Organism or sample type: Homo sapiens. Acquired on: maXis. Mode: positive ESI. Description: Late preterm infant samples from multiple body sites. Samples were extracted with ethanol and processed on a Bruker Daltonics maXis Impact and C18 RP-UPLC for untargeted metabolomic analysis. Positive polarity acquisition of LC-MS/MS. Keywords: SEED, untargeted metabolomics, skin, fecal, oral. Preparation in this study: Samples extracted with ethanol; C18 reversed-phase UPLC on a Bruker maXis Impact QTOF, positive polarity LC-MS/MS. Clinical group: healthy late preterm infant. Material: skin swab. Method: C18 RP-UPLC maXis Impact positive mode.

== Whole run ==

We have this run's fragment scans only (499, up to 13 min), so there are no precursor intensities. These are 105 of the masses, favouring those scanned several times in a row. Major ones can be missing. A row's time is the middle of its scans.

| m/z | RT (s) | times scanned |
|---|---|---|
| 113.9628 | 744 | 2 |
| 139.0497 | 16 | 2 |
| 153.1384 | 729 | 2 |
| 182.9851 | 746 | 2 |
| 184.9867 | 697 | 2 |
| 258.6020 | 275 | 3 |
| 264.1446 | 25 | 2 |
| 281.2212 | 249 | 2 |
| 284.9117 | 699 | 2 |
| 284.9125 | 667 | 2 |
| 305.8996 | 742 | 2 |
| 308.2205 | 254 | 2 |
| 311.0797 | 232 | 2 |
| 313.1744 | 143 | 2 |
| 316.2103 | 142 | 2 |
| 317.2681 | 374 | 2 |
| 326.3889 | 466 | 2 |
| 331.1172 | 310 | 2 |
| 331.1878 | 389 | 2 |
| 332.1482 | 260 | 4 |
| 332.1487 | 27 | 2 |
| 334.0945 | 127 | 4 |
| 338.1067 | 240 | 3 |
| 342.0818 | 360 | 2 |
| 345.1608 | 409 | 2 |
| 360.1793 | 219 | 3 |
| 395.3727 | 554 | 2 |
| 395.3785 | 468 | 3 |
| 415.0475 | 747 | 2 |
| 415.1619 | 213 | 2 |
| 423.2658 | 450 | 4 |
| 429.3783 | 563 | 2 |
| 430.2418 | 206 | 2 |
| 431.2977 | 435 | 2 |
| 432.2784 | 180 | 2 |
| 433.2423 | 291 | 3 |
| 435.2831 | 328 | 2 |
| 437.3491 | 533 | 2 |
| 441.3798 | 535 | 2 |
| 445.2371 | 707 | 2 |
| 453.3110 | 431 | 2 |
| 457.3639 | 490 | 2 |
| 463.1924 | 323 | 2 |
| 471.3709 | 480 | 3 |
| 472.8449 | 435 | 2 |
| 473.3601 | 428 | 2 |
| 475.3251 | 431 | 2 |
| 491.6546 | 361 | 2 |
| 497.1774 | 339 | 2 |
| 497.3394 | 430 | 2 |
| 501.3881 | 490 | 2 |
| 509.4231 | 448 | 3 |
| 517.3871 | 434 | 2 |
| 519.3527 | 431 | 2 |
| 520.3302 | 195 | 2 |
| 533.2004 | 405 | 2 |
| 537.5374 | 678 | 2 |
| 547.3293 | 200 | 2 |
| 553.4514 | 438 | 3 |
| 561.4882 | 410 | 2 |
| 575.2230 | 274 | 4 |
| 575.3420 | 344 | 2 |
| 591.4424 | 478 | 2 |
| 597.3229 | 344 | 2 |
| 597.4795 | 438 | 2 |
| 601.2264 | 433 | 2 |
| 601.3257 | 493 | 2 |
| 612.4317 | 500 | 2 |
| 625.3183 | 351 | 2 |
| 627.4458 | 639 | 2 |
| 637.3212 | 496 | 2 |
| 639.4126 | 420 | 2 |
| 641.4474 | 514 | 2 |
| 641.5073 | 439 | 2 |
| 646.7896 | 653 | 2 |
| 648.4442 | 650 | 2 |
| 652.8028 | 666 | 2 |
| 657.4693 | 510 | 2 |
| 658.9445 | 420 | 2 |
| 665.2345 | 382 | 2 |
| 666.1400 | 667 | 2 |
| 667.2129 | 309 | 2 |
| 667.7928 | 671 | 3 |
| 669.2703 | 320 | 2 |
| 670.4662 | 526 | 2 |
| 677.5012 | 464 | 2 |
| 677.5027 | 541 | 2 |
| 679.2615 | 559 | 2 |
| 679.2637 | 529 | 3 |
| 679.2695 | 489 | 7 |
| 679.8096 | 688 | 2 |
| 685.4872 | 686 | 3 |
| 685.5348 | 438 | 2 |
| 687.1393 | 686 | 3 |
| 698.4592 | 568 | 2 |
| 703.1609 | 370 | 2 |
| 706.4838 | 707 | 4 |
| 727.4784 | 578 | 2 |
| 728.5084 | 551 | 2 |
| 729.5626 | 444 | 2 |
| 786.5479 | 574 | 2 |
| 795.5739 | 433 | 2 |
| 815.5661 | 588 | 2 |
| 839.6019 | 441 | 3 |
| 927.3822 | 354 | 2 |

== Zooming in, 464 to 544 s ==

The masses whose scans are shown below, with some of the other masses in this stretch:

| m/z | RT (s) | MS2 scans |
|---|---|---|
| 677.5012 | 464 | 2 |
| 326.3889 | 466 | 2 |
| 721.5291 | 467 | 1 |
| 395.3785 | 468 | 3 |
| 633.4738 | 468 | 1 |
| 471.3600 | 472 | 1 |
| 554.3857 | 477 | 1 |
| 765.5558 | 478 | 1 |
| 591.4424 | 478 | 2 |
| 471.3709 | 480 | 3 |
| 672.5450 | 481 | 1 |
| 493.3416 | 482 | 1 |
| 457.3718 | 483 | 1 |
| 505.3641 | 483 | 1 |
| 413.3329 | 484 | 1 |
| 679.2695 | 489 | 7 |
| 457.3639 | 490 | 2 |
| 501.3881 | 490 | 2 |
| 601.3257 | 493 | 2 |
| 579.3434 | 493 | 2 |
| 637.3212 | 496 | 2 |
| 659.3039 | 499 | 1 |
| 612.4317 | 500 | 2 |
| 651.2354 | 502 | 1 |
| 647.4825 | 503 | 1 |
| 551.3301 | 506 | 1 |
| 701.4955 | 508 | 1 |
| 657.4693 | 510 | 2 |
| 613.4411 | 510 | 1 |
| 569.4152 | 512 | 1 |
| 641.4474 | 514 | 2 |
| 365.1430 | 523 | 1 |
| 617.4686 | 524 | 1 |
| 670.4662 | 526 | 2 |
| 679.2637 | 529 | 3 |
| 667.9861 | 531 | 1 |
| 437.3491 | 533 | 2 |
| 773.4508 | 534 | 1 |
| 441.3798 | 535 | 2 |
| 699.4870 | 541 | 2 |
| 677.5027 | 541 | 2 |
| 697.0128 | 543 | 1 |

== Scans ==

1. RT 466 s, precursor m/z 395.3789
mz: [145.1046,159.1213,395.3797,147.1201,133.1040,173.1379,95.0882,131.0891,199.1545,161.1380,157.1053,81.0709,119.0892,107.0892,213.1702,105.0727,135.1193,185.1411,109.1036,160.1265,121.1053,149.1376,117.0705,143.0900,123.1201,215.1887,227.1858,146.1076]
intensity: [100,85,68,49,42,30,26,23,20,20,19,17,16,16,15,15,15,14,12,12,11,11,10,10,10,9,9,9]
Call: Fragments with one fitting formula: 81.0709 C6H9+.

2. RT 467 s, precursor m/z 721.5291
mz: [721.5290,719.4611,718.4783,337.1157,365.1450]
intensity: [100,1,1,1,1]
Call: Best ion formula, uncertain: C40H74NaO9+. This ion alone may not settle the call.

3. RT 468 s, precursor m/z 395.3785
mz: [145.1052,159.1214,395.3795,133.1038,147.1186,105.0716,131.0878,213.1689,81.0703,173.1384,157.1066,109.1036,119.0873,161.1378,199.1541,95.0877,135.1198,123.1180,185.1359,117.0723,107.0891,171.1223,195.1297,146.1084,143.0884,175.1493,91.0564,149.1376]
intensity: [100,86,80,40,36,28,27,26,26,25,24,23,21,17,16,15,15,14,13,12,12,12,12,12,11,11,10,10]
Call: Fragments with one fitting formula: 123.1180 C9H15+.

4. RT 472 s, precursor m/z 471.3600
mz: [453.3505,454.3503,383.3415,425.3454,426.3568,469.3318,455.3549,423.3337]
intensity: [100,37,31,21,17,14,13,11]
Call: Best ion formula, uncertain: C29H47N2O3+. A better scan would help confirm this.
Fragment ions:
  453.3505 = C29H45N2O2+
  423.3337 = C28H43N2O+
  383.3415 = C26H43N2+

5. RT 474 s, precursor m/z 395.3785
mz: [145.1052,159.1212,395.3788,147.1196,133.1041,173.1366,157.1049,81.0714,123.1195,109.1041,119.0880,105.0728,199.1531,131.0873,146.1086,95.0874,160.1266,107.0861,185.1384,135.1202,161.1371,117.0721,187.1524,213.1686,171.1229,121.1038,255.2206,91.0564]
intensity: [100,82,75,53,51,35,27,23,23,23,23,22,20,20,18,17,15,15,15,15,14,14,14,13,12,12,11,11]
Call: Fragments with one fitting formula: 95.0874 C7H11+, 81.0714 C6H9+.

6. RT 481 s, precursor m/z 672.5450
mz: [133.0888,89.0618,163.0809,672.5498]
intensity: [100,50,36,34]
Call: Best ion formula, uncertain: C38H74NO8+. A better scan would help confirm this.

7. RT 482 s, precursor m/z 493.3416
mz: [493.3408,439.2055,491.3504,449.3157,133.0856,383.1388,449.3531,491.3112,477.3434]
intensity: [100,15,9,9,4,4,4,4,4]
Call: Best ion formula, uncertain: C29H46N2NaO3+. This ion alone may not settle the call.

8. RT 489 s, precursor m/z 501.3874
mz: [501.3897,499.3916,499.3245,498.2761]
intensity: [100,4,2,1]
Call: Best ion formula, uncertain: C30H54NaO4+. This ion alone may not settle the call.

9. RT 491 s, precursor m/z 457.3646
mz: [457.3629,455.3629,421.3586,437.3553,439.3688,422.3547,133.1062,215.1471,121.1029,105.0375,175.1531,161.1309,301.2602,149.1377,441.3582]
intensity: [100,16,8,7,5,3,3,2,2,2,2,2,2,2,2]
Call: Neutral losses: HF to 437.3553. Fragments with one fitting formula: 121.1029 C9H13+.

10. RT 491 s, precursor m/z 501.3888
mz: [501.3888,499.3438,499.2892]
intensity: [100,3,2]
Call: Best ion formula, uncertain: C30H54NaO4+. This ion alone may not settle the call.

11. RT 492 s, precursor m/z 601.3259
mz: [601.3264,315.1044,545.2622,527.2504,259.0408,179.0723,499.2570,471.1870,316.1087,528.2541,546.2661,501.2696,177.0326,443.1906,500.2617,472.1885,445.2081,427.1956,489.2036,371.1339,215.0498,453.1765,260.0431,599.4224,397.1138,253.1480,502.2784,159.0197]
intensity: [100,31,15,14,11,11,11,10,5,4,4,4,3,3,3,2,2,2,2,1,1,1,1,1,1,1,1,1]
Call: Neutral losses: C4H8 to 545.2622. Tentative formulas, best first: C30H49O12+, score 0.20.

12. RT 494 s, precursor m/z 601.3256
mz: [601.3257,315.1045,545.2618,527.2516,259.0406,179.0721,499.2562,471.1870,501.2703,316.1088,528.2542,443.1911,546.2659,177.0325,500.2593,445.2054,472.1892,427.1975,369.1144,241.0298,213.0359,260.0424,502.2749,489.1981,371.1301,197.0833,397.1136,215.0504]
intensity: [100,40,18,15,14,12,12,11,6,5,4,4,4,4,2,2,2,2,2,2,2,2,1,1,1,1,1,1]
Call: Neutral losses: C4H8 to 545.2618. Tentative formulas, best first: C30H49O12+, score 0.10.

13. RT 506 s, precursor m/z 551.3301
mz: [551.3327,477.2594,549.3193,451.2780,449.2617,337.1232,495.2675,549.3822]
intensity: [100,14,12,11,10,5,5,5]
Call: Ion C33H44FN2O4+, likely [M+H]+ of C33H43FN2O4; structure open. A better scan would help confirm this.
Fragment ions:
  551.3327 = C33H44FN2O4+ precursor
  495.2675 = C29H36FN2O4+
  477.2594 = C29H34FN2O3+
  337.1232 = C21H18FO3+
Ranked candidates for C33H43FN2O4 [M+H]+:
  Cc1nc2c(cc(C3CCC(C)(C)CC3)n2C)c(-c2cc(F)c3c(c2C)CCCO3)c1C(OC(C)(C)C)C(=O)O, p=0.27
  other, p=0.73

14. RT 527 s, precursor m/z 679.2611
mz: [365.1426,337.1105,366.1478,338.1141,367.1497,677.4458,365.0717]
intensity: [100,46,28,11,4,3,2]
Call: Tentative formulas, best first: C33H43O15+, score 0.39.

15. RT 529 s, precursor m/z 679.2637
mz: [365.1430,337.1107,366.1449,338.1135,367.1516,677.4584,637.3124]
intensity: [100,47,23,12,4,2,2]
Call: Tentative formulas, best first: C33H43O15+, score 0.21.

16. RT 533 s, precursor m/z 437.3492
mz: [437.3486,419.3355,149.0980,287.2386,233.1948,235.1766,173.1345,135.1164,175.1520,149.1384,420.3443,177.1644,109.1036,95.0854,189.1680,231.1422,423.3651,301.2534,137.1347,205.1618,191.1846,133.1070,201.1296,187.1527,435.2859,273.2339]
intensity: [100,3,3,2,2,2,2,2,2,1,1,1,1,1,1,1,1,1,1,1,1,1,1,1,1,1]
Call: Neutral losses: H2O to 419.3355. Fragments with one fitting formula: 149.1384 C5H17N4O+.

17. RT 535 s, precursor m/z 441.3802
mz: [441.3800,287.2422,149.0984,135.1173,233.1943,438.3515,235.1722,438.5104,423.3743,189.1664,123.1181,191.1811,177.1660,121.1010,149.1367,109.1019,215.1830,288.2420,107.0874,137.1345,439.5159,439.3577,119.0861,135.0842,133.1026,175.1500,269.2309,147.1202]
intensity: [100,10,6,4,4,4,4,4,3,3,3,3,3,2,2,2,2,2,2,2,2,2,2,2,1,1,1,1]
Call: Fragments with one fitting formula: 137.1345 C10H17+, 123.1181 C9H15+, 109.1019 C8H13+, 107.0874 C8H11+.

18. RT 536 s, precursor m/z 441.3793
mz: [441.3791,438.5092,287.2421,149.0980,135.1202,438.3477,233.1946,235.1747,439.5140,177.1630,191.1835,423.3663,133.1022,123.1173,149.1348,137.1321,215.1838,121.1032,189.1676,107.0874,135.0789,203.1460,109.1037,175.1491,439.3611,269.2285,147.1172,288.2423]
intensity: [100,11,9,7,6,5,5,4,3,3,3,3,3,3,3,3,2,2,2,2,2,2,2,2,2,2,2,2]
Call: Neutral losses: H2O to 423.3663. Fragments with one fitting formula: 121.1032 C9H13+, 107.0874 C8H11+.

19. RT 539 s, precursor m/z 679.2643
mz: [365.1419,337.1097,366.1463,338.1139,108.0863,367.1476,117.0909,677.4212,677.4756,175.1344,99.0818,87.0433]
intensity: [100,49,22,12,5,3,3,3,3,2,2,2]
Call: Tentative formulas, best first: C33H43O15+, score 0.27.

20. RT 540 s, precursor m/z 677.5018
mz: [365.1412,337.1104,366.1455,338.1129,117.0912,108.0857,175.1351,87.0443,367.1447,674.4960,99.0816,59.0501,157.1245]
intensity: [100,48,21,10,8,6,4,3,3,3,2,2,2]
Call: Best ion formula, uncertain: C37H70N2NaO7+. A better scan would help confirm this.

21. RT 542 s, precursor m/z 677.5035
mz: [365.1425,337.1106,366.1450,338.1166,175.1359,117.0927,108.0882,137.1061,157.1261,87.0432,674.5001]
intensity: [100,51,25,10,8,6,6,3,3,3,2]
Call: Best ion formula, uncertain: C37H70N2NaO7+. A better scan would help confirm this.

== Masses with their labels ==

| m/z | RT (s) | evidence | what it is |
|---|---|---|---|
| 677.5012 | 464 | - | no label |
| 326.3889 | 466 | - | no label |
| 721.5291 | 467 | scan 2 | tentatively C40H74NaO9+ |
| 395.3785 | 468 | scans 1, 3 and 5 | no label |
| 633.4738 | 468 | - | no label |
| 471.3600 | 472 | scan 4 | tentatively C29H47N2O3+ |
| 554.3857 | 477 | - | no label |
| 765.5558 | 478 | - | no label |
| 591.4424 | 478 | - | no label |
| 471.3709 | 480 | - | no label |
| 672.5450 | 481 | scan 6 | tentatively C38H74NO8+ |
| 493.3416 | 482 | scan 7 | tentatively C29H46N2NaO3+ |
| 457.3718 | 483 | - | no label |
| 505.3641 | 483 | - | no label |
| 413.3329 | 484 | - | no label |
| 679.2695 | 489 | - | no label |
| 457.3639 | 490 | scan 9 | no label |
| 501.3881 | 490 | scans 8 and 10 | tentatively C30H54NaO4+ |
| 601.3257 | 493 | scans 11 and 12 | no label |
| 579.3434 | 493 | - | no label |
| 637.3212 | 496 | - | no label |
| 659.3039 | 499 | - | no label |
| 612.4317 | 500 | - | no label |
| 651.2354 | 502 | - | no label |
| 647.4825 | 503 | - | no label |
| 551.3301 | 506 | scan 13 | probably C33H43FN2O4 [M+H]+ |
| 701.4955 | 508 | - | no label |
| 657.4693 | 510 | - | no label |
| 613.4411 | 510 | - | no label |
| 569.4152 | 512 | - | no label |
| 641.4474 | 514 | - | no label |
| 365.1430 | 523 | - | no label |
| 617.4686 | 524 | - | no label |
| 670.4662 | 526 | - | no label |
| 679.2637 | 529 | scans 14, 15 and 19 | no label |
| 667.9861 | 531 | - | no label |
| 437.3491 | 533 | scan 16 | no label |
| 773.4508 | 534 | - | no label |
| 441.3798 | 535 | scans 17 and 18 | no label |
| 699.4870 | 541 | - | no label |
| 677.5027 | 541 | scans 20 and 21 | tentatively C37H70N2NaO7+ |
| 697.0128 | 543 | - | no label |